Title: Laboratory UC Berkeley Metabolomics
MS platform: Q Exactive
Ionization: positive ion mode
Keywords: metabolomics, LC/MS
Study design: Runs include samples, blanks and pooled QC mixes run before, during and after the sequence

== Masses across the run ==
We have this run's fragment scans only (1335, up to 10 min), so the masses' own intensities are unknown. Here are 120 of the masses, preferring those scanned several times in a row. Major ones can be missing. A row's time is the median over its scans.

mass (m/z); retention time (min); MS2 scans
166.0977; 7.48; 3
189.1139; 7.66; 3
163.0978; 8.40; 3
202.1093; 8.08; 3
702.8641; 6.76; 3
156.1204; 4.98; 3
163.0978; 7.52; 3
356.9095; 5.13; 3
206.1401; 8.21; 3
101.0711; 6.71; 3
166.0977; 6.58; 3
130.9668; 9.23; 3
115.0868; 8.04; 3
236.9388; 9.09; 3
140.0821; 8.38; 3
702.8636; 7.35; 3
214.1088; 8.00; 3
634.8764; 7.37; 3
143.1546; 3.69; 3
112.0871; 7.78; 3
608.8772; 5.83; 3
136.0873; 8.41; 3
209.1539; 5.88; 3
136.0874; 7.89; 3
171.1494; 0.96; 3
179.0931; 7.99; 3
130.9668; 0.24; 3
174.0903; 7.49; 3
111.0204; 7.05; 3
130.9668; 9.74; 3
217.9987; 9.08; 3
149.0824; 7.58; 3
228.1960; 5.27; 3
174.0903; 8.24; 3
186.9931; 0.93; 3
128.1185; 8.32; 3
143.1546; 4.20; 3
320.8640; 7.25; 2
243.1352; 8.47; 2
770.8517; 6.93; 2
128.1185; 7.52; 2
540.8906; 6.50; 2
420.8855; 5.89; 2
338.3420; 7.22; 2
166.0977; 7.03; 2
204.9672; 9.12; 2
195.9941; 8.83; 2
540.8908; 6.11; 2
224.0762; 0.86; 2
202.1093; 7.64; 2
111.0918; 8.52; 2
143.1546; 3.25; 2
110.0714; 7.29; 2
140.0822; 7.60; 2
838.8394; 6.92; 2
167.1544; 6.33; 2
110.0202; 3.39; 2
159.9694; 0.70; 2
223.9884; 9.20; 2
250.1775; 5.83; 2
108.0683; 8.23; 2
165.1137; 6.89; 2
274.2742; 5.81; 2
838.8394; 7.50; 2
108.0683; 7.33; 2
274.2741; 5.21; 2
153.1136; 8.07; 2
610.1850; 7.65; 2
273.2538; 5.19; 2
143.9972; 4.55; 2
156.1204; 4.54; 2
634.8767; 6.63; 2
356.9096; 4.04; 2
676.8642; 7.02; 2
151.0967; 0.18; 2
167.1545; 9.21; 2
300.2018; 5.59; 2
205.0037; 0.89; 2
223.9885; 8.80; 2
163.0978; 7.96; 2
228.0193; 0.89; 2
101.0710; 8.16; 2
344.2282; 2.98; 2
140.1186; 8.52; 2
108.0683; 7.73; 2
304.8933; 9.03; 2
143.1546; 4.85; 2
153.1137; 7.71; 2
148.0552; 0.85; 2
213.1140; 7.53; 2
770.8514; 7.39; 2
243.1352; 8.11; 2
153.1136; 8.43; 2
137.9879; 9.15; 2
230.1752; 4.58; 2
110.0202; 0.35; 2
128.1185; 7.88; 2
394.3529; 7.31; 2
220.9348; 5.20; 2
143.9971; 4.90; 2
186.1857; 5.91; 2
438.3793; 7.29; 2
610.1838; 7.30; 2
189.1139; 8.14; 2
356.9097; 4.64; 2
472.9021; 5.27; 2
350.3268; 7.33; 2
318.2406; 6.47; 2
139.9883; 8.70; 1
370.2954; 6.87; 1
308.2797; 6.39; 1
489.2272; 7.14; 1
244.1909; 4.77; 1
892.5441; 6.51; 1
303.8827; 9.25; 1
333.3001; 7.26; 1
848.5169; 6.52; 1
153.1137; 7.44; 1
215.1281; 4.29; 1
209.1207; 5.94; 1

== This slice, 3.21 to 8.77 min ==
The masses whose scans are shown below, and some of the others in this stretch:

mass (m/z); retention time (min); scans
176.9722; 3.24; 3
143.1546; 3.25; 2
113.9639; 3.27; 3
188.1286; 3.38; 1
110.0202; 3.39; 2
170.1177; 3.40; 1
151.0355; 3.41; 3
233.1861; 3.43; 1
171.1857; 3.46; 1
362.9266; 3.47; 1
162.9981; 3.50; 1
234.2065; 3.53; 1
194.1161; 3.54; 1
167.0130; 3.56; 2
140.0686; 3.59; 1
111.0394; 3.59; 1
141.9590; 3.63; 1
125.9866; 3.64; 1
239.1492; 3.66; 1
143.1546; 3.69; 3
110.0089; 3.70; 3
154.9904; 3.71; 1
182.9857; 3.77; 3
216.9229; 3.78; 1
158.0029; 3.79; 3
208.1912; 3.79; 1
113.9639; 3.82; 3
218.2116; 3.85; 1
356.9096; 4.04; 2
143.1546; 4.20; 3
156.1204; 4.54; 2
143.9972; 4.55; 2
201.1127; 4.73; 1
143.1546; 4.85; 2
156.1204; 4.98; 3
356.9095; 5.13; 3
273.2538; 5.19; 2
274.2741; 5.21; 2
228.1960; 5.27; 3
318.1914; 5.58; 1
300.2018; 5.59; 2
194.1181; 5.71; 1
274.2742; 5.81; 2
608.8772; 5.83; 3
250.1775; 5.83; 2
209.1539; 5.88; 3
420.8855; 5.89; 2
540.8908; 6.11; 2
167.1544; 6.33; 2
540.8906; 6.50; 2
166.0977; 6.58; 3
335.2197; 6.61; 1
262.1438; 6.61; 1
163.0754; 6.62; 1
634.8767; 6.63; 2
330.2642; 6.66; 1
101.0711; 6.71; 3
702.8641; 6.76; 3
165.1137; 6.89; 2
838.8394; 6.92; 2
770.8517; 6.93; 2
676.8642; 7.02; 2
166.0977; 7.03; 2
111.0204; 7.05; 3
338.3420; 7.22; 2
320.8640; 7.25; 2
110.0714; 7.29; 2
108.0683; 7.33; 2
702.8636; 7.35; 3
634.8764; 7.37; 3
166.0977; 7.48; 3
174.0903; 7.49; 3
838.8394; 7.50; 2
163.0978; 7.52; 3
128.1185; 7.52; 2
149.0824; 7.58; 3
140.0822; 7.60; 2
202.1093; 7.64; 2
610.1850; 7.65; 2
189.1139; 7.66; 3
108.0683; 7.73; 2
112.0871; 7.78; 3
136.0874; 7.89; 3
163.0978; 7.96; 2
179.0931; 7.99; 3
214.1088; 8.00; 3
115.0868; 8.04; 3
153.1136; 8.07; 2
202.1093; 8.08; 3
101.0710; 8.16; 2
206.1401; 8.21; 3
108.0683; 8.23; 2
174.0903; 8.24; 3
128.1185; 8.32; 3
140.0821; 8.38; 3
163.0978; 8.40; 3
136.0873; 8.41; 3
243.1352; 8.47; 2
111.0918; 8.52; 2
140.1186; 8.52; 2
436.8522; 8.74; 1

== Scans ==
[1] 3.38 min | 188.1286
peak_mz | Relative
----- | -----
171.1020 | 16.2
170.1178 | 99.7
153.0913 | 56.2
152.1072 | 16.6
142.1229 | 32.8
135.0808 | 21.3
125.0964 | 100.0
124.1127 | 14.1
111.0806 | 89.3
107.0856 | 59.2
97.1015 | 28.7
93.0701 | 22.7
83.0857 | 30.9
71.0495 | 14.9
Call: [M+H]+ of C9H17NO3; best candidate, uncertain: 9-amino-9-oxononanoic acid, NC(=O)CCCCCCCC(=O)O. Confidence 0.50. Class: Fatty Acyls.
Chance of each structure for C9H17NO3 [M+H]+: 0.50 9-amino-9-oxononanoic acid, NC(=O)CCCCCCCC(=O)O; 0.07 8-amino-7-oxononanoic acid, CC(N)C(=O)CCCCCC(=O)O; 0.05 8-amino-2-methyl-8-oxooctanoic acid, CC(CCCCCC(N)=O)C(=O)O; 0.38 something else
Peak assignments: 171.1020: C9H15O3+ loss of NH3; 170.1178: C9H16NO2+ loss of H2O; 153.0913: C9H13O2+ loss of H2O + NH3; 152.1072: C9H14NO+ loss of 2 H2O; 142.1229: C8H16NO+ loss of CH2O2; 135.0808: C9H11O+ loss of 2 H2O + NH3; 125.0964: C8H13O+ loss of CH5NO2; 124.1127: C8H14N+ loss of CH2O2 + H2O; 111.0806: C7H11O+ loss of C2H7NO2; 107.0856: C8H11+; 97.1015: C7H13+ loss of C2H5NO3; 93.0701: C7H9+; 83.0857: C6H11+; 71.0495: C4H7O+

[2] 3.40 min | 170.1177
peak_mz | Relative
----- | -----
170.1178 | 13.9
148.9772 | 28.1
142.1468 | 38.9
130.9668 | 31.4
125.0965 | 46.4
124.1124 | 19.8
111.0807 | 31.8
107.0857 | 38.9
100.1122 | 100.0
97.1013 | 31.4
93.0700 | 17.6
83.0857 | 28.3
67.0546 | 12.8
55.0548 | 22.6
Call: Comes out with scan 1, and together they fit one molecule, C9H17NO3, as [M+H]+ there and [M+H-H2O]+ here. That would make the ion C9H16NO2+.
Peak assignments: 170.1178: precursor; 125.0965: C8H13O+ loss of CH3NO; 124.1124: C8H14N+ loss of CH2O2; 111.0807: C7H11O+ loss of C2H5NO; 107.0857: C8H11+ loss of CH5NO2; 100.1122: C6H14N+ loss of C3H2O2; 97.1013: C7H13+ loss of C2H3NO2; 93.0700: C7H9+ loss of C2H7NO2; 83.0857: C6H11+ loss of C3H5NO2; 67.0546: C5H7+; 55.0548: C4H7+

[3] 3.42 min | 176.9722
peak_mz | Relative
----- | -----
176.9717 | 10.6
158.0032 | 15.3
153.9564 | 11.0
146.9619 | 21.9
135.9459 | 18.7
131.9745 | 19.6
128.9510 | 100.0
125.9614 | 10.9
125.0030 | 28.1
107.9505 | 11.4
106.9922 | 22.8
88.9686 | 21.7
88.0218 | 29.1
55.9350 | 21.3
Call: Reads as inorganic or metal-containing ion. Confidence 0.80.

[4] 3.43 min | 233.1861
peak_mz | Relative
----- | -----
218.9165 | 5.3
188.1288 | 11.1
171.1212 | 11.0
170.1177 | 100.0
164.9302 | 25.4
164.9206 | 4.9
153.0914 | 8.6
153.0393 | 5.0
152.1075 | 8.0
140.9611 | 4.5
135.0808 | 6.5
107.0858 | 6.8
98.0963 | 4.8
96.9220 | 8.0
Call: Likely formula C11H21NO3 ([M+NH4]+, ion C11H25N2O3+). Confidence 0.74.
Chance of each structure for C11H21NO3 [M+NH4]+: 0.24 ethyl 9-amino-9-oxononanoate, CCOC(=O)CCCCCCCC(N)=O; 0.05 CN(C)C(=O)CCCCCCCC(=O)O (in silico); 0.71 something else
Peak assignments: 188.1288: C9H18NO3+ loss of C2H7N; 170.1177: C9H16NO2+; 152.1075: C9H14NO+; 107.0858: C8H11+; 98.0963: C6H12N+

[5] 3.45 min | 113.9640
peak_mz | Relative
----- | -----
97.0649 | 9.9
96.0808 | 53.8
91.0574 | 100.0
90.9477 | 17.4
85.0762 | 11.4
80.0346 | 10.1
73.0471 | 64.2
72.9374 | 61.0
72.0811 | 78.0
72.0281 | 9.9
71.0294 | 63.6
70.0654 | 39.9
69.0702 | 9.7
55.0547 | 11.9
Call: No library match. No confident formula.

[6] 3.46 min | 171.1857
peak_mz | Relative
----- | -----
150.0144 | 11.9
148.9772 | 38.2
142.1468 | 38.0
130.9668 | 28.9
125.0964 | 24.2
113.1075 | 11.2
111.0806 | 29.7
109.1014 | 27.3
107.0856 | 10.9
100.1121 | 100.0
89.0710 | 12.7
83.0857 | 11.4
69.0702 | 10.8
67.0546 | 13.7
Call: Likely formula C10H22N2 ([M+H]+, ion C10H23N2+). Confidence 0.84.
Peak assignments: 113.1075: C6H13N2+ loss of C4H10; 100.1121: C6H14N+ loss of C4H9N; 83.0857: C6H11+ loss of C4H12N2; 69.0702: C5H9+; 67.0546: C5H7+

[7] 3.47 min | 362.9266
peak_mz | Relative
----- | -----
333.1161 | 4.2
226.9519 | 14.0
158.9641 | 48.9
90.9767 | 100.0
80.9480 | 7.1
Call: Reads as salt cluster ion. Confidence 0.94.

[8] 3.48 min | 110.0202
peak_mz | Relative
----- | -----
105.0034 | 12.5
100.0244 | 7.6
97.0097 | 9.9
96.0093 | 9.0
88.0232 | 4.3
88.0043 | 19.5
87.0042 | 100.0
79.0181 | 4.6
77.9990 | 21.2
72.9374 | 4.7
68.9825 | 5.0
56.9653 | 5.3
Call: Reads as inorganic or metal-containing ion. Confidence 0.91.

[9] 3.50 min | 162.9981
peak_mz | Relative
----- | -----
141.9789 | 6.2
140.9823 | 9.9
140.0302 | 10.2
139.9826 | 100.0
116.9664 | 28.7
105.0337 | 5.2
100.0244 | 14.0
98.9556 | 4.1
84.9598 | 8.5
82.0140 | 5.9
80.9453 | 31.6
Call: Reads as inorganic or metal-containing ion. Confidence 0.80.

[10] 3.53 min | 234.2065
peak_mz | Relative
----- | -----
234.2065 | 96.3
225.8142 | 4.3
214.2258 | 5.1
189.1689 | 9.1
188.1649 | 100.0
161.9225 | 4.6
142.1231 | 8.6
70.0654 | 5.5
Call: Likely formula C12H27NO3 ([M+H]+, ion C12H28NO3+). Confidence 0.76.
Peak assignments: 234.2065: precursor; 188.1649: C10H22NO2+ loss of C2H6O; 70.0654: C4H8N+

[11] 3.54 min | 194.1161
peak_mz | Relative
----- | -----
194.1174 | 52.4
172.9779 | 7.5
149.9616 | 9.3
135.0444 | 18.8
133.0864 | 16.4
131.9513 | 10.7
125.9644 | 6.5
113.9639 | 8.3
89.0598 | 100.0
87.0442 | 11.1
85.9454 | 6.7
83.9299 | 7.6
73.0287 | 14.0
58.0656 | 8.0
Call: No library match. No confident formula. Low-mass fragments fit 133.0864 C6H13O3+, 89.0598 C4H9O2+, 87.0442 C4H7O2+, 73.0287 C3H5O2+, 58.0656 C3H8N+.

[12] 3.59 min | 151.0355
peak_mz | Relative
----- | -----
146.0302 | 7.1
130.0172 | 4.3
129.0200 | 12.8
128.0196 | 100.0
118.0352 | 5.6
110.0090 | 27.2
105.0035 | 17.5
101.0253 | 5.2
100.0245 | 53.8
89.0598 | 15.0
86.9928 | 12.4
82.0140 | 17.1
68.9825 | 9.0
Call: Likely magnesium adduct ion: MgC5H7N2O2+. Confidence 0.79.

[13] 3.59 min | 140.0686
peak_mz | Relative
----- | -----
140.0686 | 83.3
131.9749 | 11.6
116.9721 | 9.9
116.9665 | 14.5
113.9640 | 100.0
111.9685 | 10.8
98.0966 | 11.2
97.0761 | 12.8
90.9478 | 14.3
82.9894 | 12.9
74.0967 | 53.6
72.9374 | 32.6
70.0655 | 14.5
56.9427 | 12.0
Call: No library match. No confident formula. Low-mass fragments fit 70.0655 C4H8N+.

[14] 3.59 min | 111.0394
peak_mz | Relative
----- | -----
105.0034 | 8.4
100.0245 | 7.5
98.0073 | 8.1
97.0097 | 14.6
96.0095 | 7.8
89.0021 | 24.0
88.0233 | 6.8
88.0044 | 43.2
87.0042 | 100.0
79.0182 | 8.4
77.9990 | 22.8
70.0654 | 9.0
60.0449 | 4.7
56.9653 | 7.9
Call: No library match. No confident formula.

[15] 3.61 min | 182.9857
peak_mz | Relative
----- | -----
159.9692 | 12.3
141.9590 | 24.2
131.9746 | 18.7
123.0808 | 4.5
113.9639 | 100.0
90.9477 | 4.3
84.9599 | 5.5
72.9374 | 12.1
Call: Reads as inorganic or metal-containing ion. Confidence 0.80.

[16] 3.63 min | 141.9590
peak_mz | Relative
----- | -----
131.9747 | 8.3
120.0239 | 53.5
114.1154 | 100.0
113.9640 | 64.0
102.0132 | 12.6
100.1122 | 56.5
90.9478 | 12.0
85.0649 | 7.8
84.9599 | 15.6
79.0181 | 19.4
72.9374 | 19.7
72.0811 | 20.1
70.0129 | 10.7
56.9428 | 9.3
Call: Likely iron adduct ion: FeC3H4NO2+. Confidence 0.97.

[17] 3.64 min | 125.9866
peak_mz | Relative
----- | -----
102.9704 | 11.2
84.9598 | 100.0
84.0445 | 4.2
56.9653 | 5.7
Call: Likely calcium adduct ion: CaC3H4NO2+. Confidence 0.65.

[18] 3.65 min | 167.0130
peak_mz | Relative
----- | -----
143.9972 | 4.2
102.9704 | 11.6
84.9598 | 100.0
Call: Reads as inorganic or metal-containing ion. Confidence 0.80.

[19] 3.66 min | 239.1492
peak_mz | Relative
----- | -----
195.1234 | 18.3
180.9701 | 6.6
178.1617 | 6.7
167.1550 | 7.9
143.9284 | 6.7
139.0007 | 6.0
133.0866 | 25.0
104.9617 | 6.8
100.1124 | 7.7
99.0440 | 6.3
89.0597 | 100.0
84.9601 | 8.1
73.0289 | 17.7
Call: [M+H]+ of C10H22O6; probably pentaethylene glycol, OCCOCCOCCOCCOCCO or a near isomer. Confidence 0.87.
Chance of each structure for C10H22O6 [M+H]+: 0.43 pentaethylene glycol, OCCOCCOCCOCCOCCO; 0.57 something else
Peak assignments: 195.1234: C8H19O5+ loss of C2H4O; 133.0866: C6H13O3+; 99.0440: C5H7O2+; 89.0597: C4H9O2+; 73.0289: C3H5O2+

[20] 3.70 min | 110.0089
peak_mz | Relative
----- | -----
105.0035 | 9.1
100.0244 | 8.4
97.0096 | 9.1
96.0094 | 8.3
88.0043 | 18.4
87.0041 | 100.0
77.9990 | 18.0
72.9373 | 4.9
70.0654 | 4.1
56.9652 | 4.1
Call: Likely magnesium adduct ion: MgC3H4NO2+. Confidence 0.94.

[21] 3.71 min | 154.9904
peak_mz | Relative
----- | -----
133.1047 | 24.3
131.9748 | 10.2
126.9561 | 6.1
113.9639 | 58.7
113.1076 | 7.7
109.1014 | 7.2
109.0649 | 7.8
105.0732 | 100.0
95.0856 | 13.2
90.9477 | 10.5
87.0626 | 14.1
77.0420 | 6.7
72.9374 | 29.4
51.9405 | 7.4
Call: Likely iron adduct ion: FeC4H7N2O+. Confidence 0.95.

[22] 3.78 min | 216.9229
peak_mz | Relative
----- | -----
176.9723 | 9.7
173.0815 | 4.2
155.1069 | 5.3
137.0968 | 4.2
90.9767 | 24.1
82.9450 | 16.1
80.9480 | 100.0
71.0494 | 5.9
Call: Likely salt cluster ion: C2O2ClF3Na3+. Confidence 0.97.

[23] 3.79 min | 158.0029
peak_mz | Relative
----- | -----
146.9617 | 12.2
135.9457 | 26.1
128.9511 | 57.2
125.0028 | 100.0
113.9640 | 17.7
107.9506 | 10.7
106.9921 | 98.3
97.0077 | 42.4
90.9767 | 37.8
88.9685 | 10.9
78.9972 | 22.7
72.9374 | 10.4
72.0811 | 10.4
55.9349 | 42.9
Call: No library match. No confident formula.

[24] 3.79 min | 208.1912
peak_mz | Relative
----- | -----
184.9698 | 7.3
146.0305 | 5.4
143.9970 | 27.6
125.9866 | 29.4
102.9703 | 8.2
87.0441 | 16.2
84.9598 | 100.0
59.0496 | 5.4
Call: Best ion formula, uncertain: C10H26NO3+. The call may need more than this one scan. Some main peaks are unassigned, so the spectrum may be mixed.

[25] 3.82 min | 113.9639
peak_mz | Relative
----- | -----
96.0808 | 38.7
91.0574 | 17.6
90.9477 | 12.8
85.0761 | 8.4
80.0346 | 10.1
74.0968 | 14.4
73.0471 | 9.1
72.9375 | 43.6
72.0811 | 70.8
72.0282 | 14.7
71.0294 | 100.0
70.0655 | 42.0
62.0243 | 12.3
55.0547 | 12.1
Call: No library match. No confident formula.

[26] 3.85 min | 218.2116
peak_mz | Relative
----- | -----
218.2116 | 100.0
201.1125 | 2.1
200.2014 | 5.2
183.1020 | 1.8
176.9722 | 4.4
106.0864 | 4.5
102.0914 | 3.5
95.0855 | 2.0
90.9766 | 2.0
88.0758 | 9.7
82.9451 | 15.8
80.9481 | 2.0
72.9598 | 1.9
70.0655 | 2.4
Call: The ion is C12H28NO2+.

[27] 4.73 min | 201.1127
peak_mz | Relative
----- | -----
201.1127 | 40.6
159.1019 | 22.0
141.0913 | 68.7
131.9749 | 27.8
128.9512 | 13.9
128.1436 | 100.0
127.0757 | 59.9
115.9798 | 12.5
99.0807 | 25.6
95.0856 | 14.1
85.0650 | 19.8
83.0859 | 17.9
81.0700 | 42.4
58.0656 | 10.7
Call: The ion is C10H17O4+. Confidence 0.99.
Peak assignments: 201.1127: precursor; 159.1019: C8H15O3+ loss of C2H2O; 141.0913: C8H13O2+ loss of C2H4O2; 127.0757: C7H11O2+ loss of C3H6O2; 99.0807: C6H11O+; 95.0856: C7H11+; 85.0650: C5H9O+; 83.0859: C6H11+; 81.0700: C6H9+

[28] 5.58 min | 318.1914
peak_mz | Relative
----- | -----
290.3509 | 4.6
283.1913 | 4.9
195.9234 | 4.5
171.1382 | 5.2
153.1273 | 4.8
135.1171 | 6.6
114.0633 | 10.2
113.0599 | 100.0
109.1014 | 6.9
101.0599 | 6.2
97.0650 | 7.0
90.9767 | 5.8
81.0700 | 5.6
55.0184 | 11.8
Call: Likely formula C15H24O6 ([M+NH4]+, ion C15H28NO6+). Confidence 0.86.
Chance of each structure for C15H24O6 [M+NH4]+: 0.22 2-[2-(2-prop-2-enoyloxypropoxy)propoxy]propyl prop-2-enoate, C=CC(=O)OCC(C)OCC(C)OCC(C)OC(=O)C=C; 0.17 C=CC(=O)OCC(C)OCC(C)OC(C)COC(=O)C=C; 0.10 C=CC(=O)OC(C)COCC(C)OCC(C)OC(=O)C=C; 0.04 3-[3-(3-prop-2-enoyloxypropoxy)propoxy]propyl prop-2-enoate, C=CC(=O)OCCCOCCCOCCCOC(=O)C=C; 0.47 something else
Peak assignments: 171.1382: C10H19O2+; 153.1273: C10H17O+; 135.1171: C10H15+; 113.0599: C6H9O2+; 109.1014: C8H13+; 101.0599: C5H9O2+; 97.0650: C6H9O+; 81.0700: C6H9+; 55.0184: C3H3O+

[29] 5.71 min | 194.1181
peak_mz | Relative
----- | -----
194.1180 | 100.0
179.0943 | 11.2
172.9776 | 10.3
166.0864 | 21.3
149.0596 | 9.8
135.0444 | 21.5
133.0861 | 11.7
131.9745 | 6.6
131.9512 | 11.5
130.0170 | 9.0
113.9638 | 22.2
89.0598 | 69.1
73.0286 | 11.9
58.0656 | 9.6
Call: Best ion formula, uncertain: C11H16NO2+. The call may need more than this one scan. Confidence 0.78.
Peak assignments: 194.1180: precursor; 179.0943: C10H13NO2+•; 166.0864: C9H12NO2+ loss of C2H4; 149.0596: C9H9O2+ loss of C2H7N; 135.0444: C8H7O2+ loss of C3H9N; 73.0286: C3H5O2+; 58.0656: C3H8N+

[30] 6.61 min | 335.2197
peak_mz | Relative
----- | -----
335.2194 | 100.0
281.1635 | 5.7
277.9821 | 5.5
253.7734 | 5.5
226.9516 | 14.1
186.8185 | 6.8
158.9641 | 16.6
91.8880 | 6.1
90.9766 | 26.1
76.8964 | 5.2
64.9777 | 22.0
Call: The ion is C18H32NaO4+. Another ion of the same compound would help confirm this.

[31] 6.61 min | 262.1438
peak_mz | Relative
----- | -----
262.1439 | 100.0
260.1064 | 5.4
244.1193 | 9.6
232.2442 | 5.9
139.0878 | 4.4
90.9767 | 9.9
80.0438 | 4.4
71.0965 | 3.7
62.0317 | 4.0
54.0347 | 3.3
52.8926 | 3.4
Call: Best ion formula, uncertain: C15H20NO3+.

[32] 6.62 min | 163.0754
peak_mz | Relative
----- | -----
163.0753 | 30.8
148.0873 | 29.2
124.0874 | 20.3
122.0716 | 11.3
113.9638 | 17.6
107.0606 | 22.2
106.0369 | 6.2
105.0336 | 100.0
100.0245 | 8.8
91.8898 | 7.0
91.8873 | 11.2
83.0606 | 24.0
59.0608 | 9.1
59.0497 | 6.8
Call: The ion is C10H11O2+. Possibly formed in the source.

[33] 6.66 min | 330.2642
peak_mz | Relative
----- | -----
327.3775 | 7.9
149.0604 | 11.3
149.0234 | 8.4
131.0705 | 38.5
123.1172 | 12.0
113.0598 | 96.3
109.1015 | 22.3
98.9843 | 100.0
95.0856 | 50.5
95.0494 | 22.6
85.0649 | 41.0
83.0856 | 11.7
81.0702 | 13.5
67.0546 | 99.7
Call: Likely formula C18H32O4 ([M+NH4]+, ion C18H36NO4+). Confidence 0.95.
Peak assignments: 149.0604: C9H9O2+; 131.0705: C6H11O3+; 123.1172: C9H15+; 113.0598: C6H9O2+; 109.1015: C8H13+; 95.0856: C7H11+; 95.0494: C6H7O+; 85.0649: C5H9O+; 83.0856: C6H11+; 81.0702: C6H9+; 67.0546: C5H7+

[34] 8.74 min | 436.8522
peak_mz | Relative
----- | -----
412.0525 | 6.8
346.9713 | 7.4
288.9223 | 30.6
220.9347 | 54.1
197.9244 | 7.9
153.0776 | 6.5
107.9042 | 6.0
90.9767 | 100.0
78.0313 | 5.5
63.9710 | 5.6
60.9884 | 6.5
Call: Reads as inorganic or metal-containing ion. Confidence 0.80.

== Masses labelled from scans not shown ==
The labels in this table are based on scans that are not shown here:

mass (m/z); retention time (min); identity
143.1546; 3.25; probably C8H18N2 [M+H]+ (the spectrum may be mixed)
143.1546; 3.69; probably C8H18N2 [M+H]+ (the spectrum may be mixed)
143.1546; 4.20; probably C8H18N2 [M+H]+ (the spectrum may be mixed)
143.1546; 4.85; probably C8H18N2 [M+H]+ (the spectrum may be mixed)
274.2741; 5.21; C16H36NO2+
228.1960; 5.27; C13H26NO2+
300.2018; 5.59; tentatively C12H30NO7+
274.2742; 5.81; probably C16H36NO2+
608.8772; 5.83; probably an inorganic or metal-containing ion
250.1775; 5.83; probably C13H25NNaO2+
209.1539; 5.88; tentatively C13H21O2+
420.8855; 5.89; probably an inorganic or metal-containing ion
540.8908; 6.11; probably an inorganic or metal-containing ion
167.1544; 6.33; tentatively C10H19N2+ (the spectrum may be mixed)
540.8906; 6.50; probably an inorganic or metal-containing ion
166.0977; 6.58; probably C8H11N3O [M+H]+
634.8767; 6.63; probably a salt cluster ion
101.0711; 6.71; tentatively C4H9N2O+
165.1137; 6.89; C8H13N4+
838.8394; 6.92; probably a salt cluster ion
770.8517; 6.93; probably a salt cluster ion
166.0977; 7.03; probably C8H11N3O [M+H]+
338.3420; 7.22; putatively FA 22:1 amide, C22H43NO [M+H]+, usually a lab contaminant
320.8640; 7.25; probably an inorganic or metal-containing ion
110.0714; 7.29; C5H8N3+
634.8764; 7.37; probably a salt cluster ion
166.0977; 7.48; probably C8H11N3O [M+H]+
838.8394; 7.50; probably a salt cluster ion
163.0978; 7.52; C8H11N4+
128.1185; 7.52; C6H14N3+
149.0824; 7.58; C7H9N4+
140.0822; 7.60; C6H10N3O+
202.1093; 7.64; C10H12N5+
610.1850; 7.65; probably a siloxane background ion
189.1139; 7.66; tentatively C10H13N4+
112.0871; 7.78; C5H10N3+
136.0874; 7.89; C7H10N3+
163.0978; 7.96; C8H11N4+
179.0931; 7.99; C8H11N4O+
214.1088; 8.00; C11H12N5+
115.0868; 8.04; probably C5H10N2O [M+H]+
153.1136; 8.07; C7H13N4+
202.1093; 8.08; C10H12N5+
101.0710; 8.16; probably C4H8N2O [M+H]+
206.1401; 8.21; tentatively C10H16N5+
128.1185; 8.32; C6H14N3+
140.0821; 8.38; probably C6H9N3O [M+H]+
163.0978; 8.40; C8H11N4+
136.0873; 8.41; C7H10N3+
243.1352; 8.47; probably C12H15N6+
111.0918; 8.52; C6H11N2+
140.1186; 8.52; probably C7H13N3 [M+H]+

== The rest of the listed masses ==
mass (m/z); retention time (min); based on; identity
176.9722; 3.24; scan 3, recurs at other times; probably an inorganic or metal-containing ion (perhaps background, or a peak's tail)
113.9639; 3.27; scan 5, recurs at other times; no label (perhaps background, or a peak's tail)
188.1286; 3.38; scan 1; tentatively 9-amino-9-oxononanoic acid, C9H17NO3 [M+H]+
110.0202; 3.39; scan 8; probably an inorganic or metal-containing ion
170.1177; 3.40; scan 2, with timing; probably [M+H-H2O]+ of the molecule that gives 188.1286 (tentatively 9-amino-9-oxononanoic acid)
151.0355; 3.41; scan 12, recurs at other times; probably a magnesium adduct ion (perhaps background, or a peak's tail)
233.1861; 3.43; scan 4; probably C11H21NO3 [M+NH4]+
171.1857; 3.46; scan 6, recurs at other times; probably C10H22N2 [M+H]+ (perhaps background, or a peak's tail)
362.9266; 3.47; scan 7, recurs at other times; probably a salt cluster ion (perhaps background, or a peak's tail)
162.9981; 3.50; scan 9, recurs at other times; probably an inorganic or metal-containing ion (perhaps background, or a peak's tail)
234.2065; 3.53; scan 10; probably C12H27NO3 [M+H]+
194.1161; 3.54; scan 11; no label
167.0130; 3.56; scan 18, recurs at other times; probably an inorganic or metal-containing ion (perhaps background, or a peak's tail)
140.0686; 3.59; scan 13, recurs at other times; no label (perhaps background, or a peak's tail)
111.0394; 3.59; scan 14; no label
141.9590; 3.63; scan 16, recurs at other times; probably an iron adduct ion (perhaps background, or a peak's tail)
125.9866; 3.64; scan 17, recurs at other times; probably a calcium adduct ion (perhaps background, or a peak's tail)
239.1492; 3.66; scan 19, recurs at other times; likely pentaethylene glycol or an isomer, C10H22O6 [M+H]+, usually a lab contaminant (perhaps background, or a peak's tail)
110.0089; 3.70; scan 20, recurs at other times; probably a magnesium adduct ion (perhaps background, or a peak's tail)
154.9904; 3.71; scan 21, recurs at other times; probably an iron adduct ion (perhaps background, or a peak's tail)
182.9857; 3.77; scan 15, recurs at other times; probably an inorganic or metal-containing ion (perhaps background, or a peak's tail)
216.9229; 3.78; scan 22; probably a salt cluster ion
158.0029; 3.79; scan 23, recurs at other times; no label (perhaps background, or a peak's tail)
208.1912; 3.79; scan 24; tentatively C10H26NO3+ (the spectrum may be mixed)
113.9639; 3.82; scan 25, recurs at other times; no label (perhaps background, or a peak's tail)
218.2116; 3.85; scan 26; probably C12H28NO2+
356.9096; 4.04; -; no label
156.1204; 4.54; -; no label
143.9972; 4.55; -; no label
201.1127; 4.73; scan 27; C10H17O4+
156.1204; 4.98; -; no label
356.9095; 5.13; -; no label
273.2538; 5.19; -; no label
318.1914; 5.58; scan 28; probably C15H24O6 [M+NH4]+
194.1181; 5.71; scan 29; tentatively C11H16NO2+
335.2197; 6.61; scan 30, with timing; probably [M+Na]+ of the molecule that gives 330.2642 (C18H32O4)
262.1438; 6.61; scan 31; tentatively C15H20NO3+
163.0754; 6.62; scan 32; probably C10H11O2+
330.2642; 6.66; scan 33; probably C18H32O4 [M+NH4]+
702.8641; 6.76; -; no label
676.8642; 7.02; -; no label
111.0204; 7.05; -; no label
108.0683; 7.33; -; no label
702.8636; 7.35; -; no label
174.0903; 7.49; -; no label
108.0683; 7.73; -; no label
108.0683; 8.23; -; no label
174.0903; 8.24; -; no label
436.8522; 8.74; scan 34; probably an inorganic or metal-containing ion

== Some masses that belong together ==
- At 3.38 min, 2 masses probably come from one molecule, tentatively 9-amino-9-oxononanoic acid (C9H17NO3): 188.1286 [M+H]+ and 170.1177 [M+H-H2O]+.
- At 6.66 min, 2 masses probably come from one molecule, C18H32O4: 330.2642 [M+NH4]+ and 335.2197 [M+Na]+.